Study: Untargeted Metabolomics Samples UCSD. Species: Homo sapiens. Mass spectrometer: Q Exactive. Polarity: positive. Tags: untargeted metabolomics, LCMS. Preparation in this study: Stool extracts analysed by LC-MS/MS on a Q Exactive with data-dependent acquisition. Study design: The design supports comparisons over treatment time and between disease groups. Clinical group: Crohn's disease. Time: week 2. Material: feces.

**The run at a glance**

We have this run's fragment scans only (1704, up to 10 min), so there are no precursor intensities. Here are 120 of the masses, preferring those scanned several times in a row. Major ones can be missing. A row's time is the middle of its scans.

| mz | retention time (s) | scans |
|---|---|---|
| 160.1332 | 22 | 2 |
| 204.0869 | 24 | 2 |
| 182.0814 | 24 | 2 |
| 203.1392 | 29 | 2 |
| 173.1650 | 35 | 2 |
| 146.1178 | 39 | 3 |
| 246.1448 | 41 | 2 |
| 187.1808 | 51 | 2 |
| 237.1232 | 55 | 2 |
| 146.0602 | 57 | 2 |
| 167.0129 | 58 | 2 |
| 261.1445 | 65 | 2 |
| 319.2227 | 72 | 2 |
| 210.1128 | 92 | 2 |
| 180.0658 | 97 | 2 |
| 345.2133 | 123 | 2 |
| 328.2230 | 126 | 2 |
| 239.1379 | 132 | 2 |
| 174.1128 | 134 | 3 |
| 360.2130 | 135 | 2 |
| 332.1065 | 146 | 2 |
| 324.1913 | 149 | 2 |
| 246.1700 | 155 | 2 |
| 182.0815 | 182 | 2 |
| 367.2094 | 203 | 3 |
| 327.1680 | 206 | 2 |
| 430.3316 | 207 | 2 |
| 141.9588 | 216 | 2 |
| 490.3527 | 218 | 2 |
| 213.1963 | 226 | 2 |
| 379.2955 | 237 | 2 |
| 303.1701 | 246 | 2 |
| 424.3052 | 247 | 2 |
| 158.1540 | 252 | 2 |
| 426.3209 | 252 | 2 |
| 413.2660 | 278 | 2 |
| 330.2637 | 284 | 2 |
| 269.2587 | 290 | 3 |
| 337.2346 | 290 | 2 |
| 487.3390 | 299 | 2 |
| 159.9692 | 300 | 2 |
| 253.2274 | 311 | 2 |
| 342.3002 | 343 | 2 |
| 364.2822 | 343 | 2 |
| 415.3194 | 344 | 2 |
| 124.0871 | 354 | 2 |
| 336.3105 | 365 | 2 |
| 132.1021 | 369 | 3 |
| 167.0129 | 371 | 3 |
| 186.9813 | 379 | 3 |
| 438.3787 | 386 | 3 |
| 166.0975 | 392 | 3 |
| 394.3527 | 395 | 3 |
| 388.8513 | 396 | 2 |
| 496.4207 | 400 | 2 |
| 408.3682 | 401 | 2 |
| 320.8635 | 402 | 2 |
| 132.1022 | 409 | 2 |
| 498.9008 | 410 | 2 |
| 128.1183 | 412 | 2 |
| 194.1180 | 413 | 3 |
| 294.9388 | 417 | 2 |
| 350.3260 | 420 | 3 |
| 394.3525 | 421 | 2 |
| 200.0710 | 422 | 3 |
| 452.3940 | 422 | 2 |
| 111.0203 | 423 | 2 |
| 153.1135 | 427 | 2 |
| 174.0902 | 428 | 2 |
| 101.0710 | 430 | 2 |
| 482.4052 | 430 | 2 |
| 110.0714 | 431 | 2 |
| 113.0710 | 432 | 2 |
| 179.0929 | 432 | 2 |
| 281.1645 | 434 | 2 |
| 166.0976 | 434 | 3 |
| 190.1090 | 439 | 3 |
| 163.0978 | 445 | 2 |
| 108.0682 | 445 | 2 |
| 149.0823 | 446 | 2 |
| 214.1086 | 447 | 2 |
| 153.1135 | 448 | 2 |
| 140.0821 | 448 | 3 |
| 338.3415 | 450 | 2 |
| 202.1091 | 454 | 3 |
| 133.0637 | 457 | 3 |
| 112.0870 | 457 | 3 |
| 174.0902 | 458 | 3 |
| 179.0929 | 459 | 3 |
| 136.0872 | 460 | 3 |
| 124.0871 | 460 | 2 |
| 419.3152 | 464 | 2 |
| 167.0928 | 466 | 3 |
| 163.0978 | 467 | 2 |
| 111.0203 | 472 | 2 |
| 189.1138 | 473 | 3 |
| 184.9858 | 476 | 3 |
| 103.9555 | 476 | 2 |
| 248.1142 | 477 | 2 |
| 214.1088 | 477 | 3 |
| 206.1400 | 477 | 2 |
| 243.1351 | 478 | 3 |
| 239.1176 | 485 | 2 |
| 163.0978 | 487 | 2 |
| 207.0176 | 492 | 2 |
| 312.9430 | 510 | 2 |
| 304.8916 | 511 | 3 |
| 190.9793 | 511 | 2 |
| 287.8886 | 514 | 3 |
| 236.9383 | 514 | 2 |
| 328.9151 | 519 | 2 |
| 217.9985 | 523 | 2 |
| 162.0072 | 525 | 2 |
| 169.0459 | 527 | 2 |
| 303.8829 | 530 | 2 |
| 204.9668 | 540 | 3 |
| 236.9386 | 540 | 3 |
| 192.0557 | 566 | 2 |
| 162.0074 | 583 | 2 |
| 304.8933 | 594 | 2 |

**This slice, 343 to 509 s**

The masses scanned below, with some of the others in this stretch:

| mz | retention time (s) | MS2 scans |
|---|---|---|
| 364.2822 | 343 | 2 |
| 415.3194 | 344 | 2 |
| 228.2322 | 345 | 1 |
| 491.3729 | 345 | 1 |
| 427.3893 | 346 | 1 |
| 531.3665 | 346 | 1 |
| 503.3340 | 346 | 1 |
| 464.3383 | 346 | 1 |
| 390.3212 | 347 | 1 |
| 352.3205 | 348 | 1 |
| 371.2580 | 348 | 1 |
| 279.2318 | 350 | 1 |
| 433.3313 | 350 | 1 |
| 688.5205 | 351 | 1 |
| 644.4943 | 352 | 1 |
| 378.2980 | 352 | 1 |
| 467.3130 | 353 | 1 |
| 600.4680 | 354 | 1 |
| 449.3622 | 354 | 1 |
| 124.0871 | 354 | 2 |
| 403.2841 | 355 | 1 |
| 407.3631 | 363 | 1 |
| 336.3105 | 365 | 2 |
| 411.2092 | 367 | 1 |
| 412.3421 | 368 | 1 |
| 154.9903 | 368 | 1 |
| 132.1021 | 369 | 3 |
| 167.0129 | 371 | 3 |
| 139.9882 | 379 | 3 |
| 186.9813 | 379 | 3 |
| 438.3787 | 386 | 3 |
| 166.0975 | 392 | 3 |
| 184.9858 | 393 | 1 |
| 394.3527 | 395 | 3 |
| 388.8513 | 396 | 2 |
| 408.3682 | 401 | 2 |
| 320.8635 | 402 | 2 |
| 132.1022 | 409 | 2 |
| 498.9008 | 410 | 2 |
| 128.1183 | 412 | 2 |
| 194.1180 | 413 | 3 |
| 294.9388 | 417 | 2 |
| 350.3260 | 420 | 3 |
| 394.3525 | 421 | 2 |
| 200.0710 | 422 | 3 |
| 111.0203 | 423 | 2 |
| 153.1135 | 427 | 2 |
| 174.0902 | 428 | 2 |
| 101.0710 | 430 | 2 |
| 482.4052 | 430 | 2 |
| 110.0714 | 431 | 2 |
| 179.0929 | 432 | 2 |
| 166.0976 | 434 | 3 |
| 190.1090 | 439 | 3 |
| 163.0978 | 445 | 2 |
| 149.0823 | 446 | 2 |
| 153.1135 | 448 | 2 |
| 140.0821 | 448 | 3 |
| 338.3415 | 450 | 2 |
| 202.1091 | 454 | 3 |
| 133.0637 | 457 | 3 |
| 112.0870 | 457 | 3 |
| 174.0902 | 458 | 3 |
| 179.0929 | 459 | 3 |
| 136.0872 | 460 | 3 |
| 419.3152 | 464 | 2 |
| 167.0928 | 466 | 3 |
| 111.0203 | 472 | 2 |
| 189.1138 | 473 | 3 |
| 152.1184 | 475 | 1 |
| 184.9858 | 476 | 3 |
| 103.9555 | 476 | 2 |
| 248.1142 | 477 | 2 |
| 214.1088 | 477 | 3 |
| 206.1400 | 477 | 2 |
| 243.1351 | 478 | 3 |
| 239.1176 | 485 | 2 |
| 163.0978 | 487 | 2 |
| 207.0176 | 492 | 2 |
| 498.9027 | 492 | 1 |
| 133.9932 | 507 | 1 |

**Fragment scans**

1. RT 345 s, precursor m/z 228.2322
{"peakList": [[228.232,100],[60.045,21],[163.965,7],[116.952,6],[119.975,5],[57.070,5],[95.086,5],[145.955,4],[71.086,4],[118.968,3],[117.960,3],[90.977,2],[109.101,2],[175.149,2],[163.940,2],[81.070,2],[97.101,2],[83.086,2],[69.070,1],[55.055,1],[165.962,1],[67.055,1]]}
Ion C14H30NO+, likely [M+H]+ of C14H29NO; structure open. This scan alone may not settle the call.
Ranked candidates for C14H29NO [M+H]+:
N-dodecylacetamide, CCCCCCCCCCCCNC(C)=O 0.39
something else 0.61
Peak formulas, by exact mass:
m/z 228.232 C14H30NO+ (precursor)
m/z 109.101 C8H13+
m/z 97.101 C7H13+
m/z 95.086 C7H11+
m/z 83.086 C6H11+
m/z 81.070 C6H9+
m/z 71.086 C5H11+
m/z 69.070 C5H9+
m/z 67.055 C5H7+
m/z 60.045 C2H6NO+
m/z 57.070 C4H9+
m/z 55.055 C4H7+

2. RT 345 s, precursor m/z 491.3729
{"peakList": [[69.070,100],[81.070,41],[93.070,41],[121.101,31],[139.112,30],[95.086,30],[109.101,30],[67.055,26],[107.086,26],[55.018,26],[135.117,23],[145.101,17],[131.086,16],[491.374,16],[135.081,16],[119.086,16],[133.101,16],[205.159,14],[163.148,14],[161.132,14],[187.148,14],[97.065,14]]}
Composition C30H51O5+; not identified further.
Peak formulas, by exact mass:
m/z 491.374 C30H51O5+ (precursor)
m/z 205.159 C14H21O+
m/z 187.148 C14H19+
m/z 163.148 C12H19+
m/z 161.132 C12H17+
m/z 145.101 C11H13+
m/z 139.112 C9H15O+
m/z 135.117 C10H15+
m/z 135.081 C9H11O+
m/z 133.101 C10H13+
m/z 131.086 C10H11+
m/z 121.101 C9H13+
m/z 119.086 C9H11+
m/z 109.101 C8H13+
m/z 107.086 C8H11+
m/z 97.065 C6H9O+
m/z 95.086 C7H11+
m/z 93.070 C7H9+
m/z 81.070 C6H9+
m/z 69.070 C5H9+
m/z 67.055 C5H7+
m/z 55.018 C3H3O+

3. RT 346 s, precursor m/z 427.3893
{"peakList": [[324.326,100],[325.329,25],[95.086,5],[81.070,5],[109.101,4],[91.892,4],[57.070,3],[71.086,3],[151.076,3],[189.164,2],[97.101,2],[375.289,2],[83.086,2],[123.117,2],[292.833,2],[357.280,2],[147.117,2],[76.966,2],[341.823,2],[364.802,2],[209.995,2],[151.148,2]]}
Composition C25H51N2O3+; not identified further.
Ranked candidates for C25H50N2O3 [M+H]+:
carboxymethyl-dimethyl-[3-(octadecanoylamino)propyl]azanium, CCCCCCCCCCCCCCCCCC(=O)NCCC[N+](C)(C)CC(=O)[O-] 0.48
CC(C)CCCCCCCCCCCCCCC(=O)NCCC[N+](C)(C)CC(=O)[O-] 0.04
CCCCCCCCCC(CCCCCCC)C([O-])=NCCC[N+](C)(C)CC(=O)O 0.03
something else 0.45
Peak formulas, by exact mass:
m/z 324.326 C21H42NO+
m/z 95.086 C7H11+
m/z 81.070 C6H9+

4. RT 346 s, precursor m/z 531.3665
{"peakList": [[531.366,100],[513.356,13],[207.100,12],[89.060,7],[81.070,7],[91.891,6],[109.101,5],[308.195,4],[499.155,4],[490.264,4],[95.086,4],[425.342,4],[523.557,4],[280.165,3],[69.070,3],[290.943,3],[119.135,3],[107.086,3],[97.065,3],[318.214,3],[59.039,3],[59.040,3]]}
Best ion formula, uncertain: C30H52NaO6+. This scan alone may not settle the call.
Ranked candidates for C30H52O6 [M+Na]+:
2alpha,3beta,12alpha,21,24(R),25-Hexahydroxylanost-8-ene, CC(C)(O)C(O)CCC(CO)C1CCC2(C)C3=C(CC(O)C12C)C1(C)CC(O)C(O)C(C)(C)C1CC3 0.23
something else 0.77
Peak formulas, by exact mass:
m/z 531.366 C30H52NaO6+ (precursor)
m/z 513.356 C30H50NaO5+ loss of H2O
m/z 425.342 C29H45O2+
m/z 207.100 C10H16NaO3+
m/z 109.101 C8H13+
m/z 107.086 C8H11+
m/z 97.065 C6H9O+
m/z 95.086 C7H11+
m/z 81.070 C6H9+
m/z 69.070 C5H9+

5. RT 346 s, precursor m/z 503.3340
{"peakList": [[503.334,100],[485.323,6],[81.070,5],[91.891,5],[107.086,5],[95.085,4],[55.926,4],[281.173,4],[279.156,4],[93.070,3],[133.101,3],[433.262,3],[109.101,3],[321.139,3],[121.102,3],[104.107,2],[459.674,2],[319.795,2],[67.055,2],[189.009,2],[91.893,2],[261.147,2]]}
Best ion formula, uncertain: C28H48NaO6+.
Peak formulas, by exact mass:
m/z 503.334 C28H48NaO6+ (precursor)
m/z 485.323 C28H46NaO5+ loss of H2O
m/z 281.173 C14H26NaO4+
m/z 261.147 C14H22NaO3+
m/z 133.101 C10H13+
m/z 121.102 C9H13+
m/z 109.101 C8H13+
m/z 107.086 C8H11+
m/z 95.085 C7H11+
m/z 93.070 C7H9+
m/z 81.070 C6H9+
m/z 67.055 C5H7+

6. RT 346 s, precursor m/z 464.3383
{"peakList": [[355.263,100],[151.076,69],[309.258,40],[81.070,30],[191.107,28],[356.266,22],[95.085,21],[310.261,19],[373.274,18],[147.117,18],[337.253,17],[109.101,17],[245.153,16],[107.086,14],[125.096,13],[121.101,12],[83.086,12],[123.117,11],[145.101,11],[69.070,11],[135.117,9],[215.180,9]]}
Mass differences fit C3H9NO2 to 373.274. Fragments with one fitting formula: 147.117 C11H15+, 145.101 C11H13+, 135.117 C10H15+, 125.096 C8H13O+, 123.117 C9H15+, 121.101 C9H13+, 109.101 C8H13+, 107.086 C8H11+, 95.085 C7H11+, 83.086 C6H11+, 81.070 C6H9+, 69.070 C5H9+. Candidate ion formulas, none certain: C27H46NO5+, score 0.16. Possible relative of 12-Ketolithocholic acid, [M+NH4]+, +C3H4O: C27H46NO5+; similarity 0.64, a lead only.

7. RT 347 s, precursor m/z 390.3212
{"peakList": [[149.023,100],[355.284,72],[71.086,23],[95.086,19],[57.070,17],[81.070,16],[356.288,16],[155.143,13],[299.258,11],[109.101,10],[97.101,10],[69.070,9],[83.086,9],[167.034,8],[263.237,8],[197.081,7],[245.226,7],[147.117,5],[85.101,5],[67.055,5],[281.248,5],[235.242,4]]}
Ion C21H44NO5+, likely [M+NH4]+ of C21H40O5; structure open.
Peak formulas, by exact mass:
m/z 355.284 C21H39O4+ loss of H2O + NH3
m/z 299.258 C18H35O3+ loss of C3H9NO2
m/z 281.248 C18H33O2+
m/z 263.237 C18H31O+
m/z 245.226 C18H29+
m/z 155.143 C10H19O+
m/z 147.117 C11H15+
m/z 109.101 C8H13+
m/z 97.101 C7H13+
m/z 95.086 C7H11+
m/z 85.101 C6H13+
m/z 83.086 C6H11+
m/z 81.070 C6H9+
m/z 71.086 C5H11+
m/z 69.070 C5H9+
m/z 67.055 C5H7+
m/z 57.070 C4H9+

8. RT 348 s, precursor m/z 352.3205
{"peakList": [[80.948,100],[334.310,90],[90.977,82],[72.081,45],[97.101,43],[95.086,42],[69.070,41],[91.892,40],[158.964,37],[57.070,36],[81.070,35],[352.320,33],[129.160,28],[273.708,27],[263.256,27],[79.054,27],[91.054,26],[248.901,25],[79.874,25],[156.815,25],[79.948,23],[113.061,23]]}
Best ion formula, uncertain: C22H42NO2+. Some main peaks are unassigned, so the spectrum may be mixed.

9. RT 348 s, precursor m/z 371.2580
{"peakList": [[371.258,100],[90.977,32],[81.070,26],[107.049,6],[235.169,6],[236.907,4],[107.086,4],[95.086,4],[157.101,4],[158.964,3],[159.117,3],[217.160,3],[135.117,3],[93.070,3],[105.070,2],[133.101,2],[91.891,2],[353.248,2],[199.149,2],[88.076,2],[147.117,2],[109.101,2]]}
Best ion formula, uncertain: C24H35O3+.
Ranked candidates:
3-oxochola-4,6-dien-24-oate, CC(CCC(=O)O)C1CCC2C3C=CC4=CC(=O)CCC4(C)C3CCC12C as [M+H]+ 0.13
CC(CCC(=O)O)C1CCC2C3C(=O)C=C4C=CCCC4(C)C3CCC12C as [M+H]+ (in silico) 0.06
CC12CCC(O)CC1=CC(=O)C1C2CCC2(C)C1CC(O)C2C1=CCCC1 as [M+H]+ 0.04
3beta-Hydroxy-7-oxochol-5-en-24-oic Acid, CC(CCC(=O)O)C1CCC2C3C(=O)C=C4CC(O)CCC4(C)C3CCC12C as [M+H-H2O]+ 0.04
something else 0.73
Peak formulas, by exact mass:
m/z 371.258 C24H35O3+ (precursor)
m/z 353.248 C24H33O2+ loss of H2O
m/z 235.169 C15H23O2+
m/z 217.160 C15H21O+
m/z 199.149 C15H19+
m/z 159.117 C12H15+
m/z 157.101 C12H13+
m/z 147.117 C11H15+
m/z 135.117 C10H15+
m/z 133.101 C10H13+
m/z 109.101 C8H13+
m/z 107.086 C8H11+
m/z 107.049 C7H7O+
m/z 105.070 C8H9+
m/z 95.086 C7H11+
m/z 93.070 C7H9+
m/z 81.070 C6H9+

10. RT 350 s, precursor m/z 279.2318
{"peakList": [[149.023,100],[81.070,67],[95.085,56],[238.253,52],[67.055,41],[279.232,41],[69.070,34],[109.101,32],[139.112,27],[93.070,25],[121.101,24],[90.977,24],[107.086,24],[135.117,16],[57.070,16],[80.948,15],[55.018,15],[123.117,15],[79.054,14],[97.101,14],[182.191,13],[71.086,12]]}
Composition C18H31O2+; not identified further.
Peak formulas, by exact mass:
m/z 279.232 C18H31O2+ (precursor)
m/z 139.112 C9H15O+
m/z 135.117 C10H15+
m/z 123.117 C9H15+
m/z 121.101 C9H13+
m/z 109.101 C8H13+
m/z 107.086 C8H11+
m/z 97.101 C7H13+
m/z 95.085 C7H11+
m/z 93.070 C7H9+
m/z 81.070 C6H9+
m/z 79.054 C6H7+
m/z 71.086 C5H11+
m/z 69.070 C5H9+
m/z 67.055 C5H7+
m/z 57.070 C4H9+
m/z 55.018 C3H3O+

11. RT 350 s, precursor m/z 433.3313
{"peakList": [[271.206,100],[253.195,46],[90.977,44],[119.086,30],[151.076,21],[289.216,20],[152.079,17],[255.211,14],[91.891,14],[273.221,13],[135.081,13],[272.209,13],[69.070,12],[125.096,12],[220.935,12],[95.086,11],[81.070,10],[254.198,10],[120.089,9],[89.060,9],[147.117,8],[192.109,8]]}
Ion C27H45O4+, likely [M+H]+ of C27H44O4; structure open.
Ranked candidates for C27H44O4 [M+H]+:
Gitogenin, CC1CCC2(OC1)OC1CC3C4CCC5CC(O)C(O)CC5(C)C4CCC3(C)C1C2C 0.18
CC1CCC2(OC1)OC1CC3C4CCC5C(O)C(O)CCC5(C)C4CCC3(C)C1C2C 0.11
5beta-spirostan-1beta,3alpha-diol, CC1CCC2(OC1)OC1CC3C4CCC5CC(O)CC(O)C5(C)C4CCC3(C)C1C2C 0.07
Chlorogenin, CC1CCC2(OC1)OC1CC3C4CC(O)C5CC(O)CCC5(C)C4CCC3(C)C1C2C 0.04
something else 0.60
Peak formulas, by exact mass:
m/z 289.216 C19H29O2+
m/z 273.221 C19H29O+
m/z 271.206 C19H27O+
m/z 255.211 C19H27+
m/z 151.076 C9H11O2+
m/z 147.117 C11H15+
m/z 135.081 C9H11O+
m/z 125.096 C8H13O+
m/z 119.086 C9H11+
m/z 95.086 C7H11+
m/z 81.070 C6H9+
m/z 69.070 C5H9+

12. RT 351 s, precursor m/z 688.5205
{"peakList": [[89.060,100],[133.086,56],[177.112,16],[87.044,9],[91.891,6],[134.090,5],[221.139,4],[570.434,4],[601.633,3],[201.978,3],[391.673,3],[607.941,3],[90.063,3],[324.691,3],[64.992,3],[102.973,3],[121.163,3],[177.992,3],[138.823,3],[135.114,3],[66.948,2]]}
Ion C34H74NO12+, likely [M+NH4]+ of C34H70O12; structure open.
Ranked candidates for C34H70O12 [M+NH4]+:
CCCCCCCCCCCCOCCOCCOCCOCCOCCOCCOCCOCCOCCOCCOCCO 0.36
CCCCCCCCCCC(C)OCCOCCOCCOCCOCCOCCOCCOCCOCCOCCOCCO (in silico) 0.04
something else 0.60
Peak formulas, by exact mass:
m/z 177.112 C8H17O4+
m/z 133.086 C6H13O3+
m/z 89.060 C4H9O2+
m/z 87.044 C4H7O2+

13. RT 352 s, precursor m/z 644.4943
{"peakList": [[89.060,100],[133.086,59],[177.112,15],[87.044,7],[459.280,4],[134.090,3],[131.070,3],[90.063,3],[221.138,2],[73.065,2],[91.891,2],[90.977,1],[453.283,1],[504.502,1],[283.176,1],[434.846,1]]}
Ion C32H70NO11+, likely [M+NH4]+ of C32H66O11; structure open.
Ranked candidates for C32H66O11 [M+NH4]+:
CCCCCCCCCCCCOCCOCCOCCOCCOCCOCCOCCOCCOCCOCCO 0.37
CC(C)CC(C)CC(CC(C)C)OCCOCCOCCOCCOCCOCCOCCOCCOCCOCCO 0.06
CCCCCCCCCCC(C)OCCOCCOCCOCCOCCOCCOCCOCCOCCOCCO (in silico) 0.04
something else 0.53
Peak formulas, by exact mass:
m/z 459.280 C20H43O11+
m/z 177.112 C8H17O4+
m/z 133.086 C6H13O3+
m/z 89.060 C4H9O2+
m/z 87.044 C4H7O2+

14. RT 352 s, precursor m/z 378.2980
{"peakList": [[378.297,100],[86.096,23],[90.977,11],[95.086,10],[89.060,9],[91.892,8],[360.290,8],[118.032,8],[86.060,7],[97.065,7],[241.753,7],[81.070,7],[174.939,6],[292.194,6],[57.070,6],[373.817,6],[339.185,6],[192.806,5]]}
Fragments with one fitting formula: 97.065 C6H9O+, 95.086 C7H11+, 89.060 C4H9O2+, 86.096 C5H12N+, 86.060 C4H8NO+, 81.070 C6H9+, 57.070 C4H9+.

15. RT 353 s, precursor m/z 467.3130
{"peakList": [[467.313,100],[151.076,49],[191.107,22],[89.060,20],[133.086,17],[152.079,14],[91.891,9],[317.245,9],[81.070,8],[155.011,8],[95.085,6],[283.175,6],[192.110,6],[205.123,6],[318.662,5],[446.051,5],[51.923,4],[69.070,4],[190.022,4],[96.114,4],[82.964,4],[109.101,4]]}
Ion C28H44NaO4+, likely [M+Na]+ of C28H44O4; structure open.
Peak formulas, by exact mass:
m/z 467.313 C28H44NaO4+ (precursor)
m/z 317.245 C19H34NaO2+
m/z 205.123 C13H17O2+
m/z 191.107 C12H15O2+
m/z 151.076 C9H11O2+
m/z 109.101 C8H13+
m/z 95.085 C7H11+
m/z 81.070 C6H9+
m/z 69.070 C5H9+

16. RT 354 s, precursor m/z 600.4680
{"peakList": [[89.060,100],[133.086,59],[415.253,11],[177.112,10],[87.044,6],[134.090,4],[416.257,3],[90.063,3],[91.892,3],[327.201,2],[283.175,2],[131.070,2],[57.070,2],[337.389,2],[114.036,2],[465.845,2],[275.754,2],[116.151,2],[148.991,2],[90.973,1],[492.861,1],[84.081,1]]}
Likely Polidocanol, CCCCCCCCCCCCOCCOCCOCCOCCOCCOCCOCCOCCOCCO or a close isomer (C30H62O10, [M+NH4]+). Class: Organooxygen compounds.
Peak formulas, by exact mass:
m/z 415.253 C18H39O10+
m/z 177.112 C8H17O4+
m/z 133.086 C6H13O3+
m/z 89.060 C4H9O2+
m/z 87.044 C4H7O2+

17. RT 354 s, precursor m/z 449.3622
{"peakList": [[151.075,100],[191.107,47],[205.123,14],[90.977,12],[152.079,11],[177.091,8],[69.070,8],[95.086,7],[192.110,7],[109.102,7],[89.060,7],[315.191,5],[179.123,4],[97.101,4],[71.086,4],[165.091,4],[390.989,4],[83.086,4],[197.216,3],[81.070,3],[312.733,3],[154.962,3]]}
Best ion formula, uncertain: C28H49O4+.
Peak formulas, by exact mass:
m/z 205.123 C13H17O2+
m/z 191.107 C12H15O2+
m/z 177.091 C11H13O2+
m/z 151.075 C9H11O2+
m/z 109.102 C8H13+
m/z 95.086 C7H11+
m/z 69.070 C5H9+

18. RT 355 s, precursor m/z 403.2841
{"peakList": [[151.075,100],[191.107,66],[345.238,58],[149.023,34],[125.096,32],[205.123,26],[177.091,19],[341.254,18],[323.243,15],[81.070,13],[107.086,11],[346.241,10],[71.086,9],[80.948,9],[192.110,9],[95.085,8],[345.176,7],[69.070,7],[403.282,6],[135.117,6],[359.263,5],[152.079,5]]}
Best ion formula, uncertain: C25H39O4+.
Peak formulas, by exact mass:
m/z 403.282 C25H39O4+ (precursor)
m/z 205.123 C13H17O2+
m/z 191.107 C12H15O2+
m/z 177.091 C11H13O2+
m/z 151.075 C9H11O2+
m/z 149.023 C8H5O3+
m/z 135.117 C10H15+
m/z 125.096 C8H13O+
m/z 107.086 C8H11+
m/z 95.085 C7H11+
m/z 81.070 C6H9+
m/z 71.086 C5H11+
m/z 69.070 C5H9+

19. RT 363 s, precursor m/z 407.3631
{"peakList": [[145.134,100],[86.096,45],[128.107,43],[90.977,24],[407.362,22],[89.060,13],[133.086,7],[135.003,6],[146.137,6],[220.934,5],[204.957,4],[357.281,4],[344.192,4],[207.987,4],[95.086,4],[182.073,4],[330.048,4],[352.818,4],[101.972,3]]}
Ion C25H47N2O2+, likely [M+H]+ of C25H46N2O2; structure open.
Peak formulas, by exact mass:
m/z 407.362 C25H47N2O2+ (precursor)
m/z 145.134 C7H17N2O+
m/z 128.107 C7H14NO+
m/z 86.096 C5H12N+

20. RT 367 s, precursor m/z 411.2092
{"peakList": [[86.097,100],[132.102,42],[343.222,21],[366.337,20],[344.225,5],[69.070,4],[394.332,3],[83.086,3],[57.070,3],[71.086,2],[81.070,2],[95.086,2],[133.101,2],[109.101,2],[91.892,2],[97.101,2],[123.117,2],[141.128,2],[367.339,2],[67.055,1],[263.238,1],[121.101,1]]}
Fragments with one fitting formula: 132.102 C6H14NO2+, 86.097 C5H12N+.

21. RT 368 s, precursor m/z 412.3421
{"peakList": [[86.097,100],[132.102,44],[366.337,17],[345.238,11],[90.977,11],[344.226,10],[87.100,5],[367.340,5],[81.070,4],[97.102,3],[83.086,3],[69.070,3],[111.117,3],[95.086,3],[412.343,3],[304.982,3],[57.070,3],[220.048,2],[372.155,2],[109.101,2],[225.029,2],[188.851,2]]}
Composition C24H46NO4+; not identified further.
Peak formulas, by exact mass:
m/z 412.343 C24H46NO4+ (precursor)
m/z 366.337 C23H44NO2+ loss of CH2O2
m/z 132.102 C6H14NO2+
m/z 86.097 C5H12N+
m/z 81.070 C6H9+

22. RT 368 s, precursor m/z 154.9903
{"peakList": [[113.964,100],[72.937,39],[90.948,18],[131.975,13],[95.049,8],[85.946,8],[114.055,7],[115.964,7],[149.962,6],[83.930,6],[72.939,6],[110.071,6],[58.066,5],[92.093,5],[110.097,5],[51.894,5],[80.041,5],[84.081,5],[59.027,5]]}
Likely inorganic or metal-containing ion.

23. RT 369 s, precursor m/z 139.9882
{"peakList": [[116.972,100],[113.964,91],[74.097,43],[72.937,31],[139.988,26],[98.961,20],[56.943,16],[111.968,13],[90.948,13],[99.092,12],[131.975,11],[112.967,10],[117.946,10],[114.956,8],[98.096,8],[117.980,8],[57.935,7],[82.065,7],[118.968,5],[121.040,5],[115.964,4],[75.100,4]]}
Likely inorganic or metal-containing ion.

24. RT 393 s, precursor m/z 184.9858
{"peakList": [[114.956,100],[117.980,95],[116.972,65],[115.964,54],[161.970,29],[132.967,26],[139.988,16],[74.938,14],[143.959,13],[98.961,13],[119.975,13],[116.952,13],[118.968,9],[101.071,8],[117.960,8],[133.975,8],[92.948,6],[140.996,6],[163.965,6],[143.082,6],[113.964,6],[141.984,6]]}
Likely inorganic or metal-containing ion.

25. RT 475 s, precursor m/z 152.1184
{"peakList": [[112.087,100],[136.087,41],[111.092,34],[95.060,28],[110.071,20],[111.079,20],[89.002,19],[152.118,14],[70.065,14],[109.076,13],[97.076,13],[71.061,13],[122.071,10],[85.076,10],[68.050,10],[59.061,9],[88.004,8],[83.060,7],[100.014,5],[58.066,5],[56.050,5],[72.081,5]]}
Best ion formula, uncertain: C8H14N3+.
Peak formulas, by exact mass:
m/z 152.118 C8H14N3+ (precursor)
m/z 136.087 C7H10N3+ loss of CH4
m/z 122.071 C6H8N3+ loss of C2H6
m/z 112.087 C5H10N3+ loss of C3H4
m/z 111.092 C6H11N2+ loss of C2H3N
m/z 110.071 C5H8N3+ loss of C3H6
m/z 109.076 C6H9N2+ loss of C2H5N
m/z 97.076 C5H9N2+ loss of C3H5N
m/z 95.060 C5H7N2+ loss of C3H7N
m/z 85.076 C4H9N2+ loss of C4H5N
m/z 83.060 C4H7N2+ loss of C4H7N
m/z 72.081 C4H10N+ loss of C4H4N2
m/z 71.061 C3H7N2+ loss of C5H7N
m/z 70.065 C4H8N+ loss of C4H6N2
m/z 68.050 C4H6N+ loss of C4H8N2
m/z 59.061 C2H7N2+ loss of C6H7N
m/z 58.066 C3H8N+ loss of C5H6N2
m/z 56.050 C3H6N+ loss of C5H8N2

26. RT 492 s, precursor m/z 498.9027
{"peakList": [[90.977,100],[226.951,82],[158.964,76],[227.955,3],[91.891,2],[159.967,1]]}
Likely salt cluster ion.

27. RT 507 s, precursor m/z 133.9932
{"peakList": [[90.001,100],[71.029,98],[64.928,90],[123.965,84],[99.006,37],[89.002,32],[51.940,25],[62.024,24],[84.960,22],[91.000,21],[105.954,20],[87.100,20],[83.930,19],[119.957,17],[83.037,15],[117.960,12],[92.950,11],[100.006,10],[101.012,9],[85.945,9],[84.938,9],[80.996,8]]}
Mass differences fit H2S to 100.006.

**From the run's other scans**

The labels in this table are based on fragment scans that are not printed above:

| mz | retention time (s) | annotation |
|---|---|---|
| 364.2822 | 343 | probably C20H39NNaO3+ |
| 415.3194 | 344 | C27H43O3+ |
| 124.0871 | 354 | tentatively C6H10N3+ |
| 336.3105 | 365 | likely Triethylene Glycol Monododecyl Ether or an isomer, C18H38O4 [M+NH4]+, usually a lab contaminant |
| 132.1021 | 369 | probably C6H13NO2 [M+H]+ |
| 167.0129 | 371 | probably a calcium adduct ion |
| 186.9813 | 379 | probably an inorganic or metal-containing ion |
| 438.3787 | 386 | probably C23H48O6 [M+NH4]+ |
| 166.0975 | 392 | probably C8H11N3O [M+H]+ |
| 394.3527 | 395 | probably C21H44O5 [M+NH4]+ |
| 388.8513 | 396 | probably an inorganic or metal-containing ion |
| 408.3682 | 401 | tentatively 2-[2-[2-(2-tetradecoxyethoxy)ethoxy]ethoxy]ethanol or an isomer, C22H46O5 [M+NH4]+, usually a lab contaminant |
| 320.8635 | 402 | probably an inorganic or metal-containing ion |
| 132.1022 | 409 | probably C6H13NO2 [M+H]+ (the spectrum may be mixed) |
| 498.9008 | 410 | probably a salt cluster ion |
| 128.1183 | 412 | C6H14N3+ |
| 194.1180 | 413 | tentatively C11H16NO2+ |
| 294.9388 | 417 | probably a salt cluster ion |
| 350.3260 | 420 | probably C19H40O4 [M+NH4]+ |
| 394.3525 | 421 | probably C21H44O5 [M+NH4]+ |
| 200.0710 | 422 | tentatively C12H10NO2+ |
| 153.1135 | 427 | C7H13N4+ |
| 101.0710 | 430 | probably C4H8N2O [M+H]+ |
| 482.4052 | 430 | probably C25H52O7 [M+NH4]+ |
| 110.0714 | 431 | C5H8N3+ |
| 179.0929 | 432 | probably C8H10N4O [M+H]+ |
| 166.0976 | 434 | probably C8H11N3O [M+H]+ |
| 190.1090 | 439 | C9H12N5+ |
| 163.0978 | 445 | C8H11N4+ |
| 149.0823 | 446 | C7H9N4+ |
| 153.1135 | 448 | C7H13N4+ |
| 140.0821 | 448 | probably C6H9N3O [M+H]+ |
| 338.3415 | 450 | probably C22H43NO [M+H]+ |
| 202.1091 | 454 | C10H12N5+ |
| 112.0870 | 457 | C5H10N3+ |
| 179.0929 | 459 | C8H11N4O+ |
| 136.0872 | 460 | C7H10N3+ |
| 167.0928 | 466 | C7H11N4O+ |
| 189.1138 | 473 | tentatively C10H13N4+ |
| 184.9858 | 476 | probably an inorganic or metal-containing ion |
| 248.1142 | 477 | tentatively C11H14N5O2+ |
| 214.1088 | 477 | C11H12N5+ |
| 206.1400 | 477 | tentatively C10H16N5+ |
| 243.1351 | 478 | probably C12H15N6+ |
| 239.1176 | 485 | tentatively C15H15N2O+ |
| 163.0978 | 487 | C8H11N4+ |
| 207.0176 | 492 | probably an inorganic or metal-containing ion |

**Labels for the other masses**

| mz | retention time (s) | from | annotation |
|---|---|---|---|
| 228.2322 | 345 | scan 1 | probably C14H29NO [M+H]+ |
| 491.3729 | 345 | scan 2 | C30H51O5+ |
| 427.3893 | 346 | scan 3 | C25H51N2O3+ |
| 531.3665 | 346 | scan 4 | tentatively C30H52NaO6+ |
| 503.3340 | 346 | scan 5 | tentatively C28H48NaO6+ |
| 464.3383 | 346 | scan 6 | unassigned |
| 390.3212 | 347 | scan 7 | probably C21H40O5 [M+NH4]+ |
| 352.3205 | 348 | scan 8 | tentatively C22H42NO2+ (the spectrum may be mixed) |
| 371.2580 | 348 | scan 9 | tentatively C24H35O3+ |
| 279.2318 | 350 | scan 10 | C18H31O2+ |
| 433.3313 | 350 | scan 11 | probably C27H44O4 [M+H]+ |
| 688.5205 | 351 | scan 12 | probably C34H70O12 [M+NH4]+, in a PEG-type series, so probably a contaminant |
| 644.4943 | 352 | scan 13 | probably C32H66O11 [M+NH4]+, in a PEG-type series, so probably a contaminant |
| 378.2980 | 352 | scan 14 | unassigned |
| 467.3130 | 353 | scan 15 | probably C28H44O4 [M+Na]+ |
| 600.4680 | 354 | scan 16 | likely Polidocanol or an isomer, C30H62O10 [M+NH4]+, usually a lab contaminant |
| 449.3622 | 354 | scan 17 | tentatively C28H49O4+ |
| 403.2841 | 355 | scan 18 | tentatively C25H39O4+ |
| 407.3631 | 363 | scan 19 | probably C25H46N2O2 [M+H]+ |
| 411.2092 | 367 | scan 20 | unassigned |
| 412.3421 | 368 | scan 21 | C24H46NO4+ |
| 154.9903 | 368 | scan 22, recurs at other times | probably an inorganic or metal-containing ion (perhaps background, or a peak's tail) |
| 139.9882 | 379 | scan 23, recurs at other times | probably an inorganic or metal-containing ion (perhaps background, or a peak's tail) |
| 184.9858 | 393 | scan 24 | probably an inorganic or metal-containing ion |
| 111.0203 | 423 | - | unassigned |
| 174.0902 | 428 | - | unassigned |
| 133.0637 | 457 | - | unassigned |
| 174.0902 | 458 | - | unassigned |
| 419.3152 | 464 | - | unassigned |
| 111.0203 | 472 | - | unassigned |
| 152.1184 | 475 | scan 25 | tentatively C8H14N3+ |
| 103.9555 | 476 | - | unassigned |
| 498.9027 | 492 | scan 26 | probably a salt cluster ion |
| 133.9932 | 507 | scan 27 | unassigned |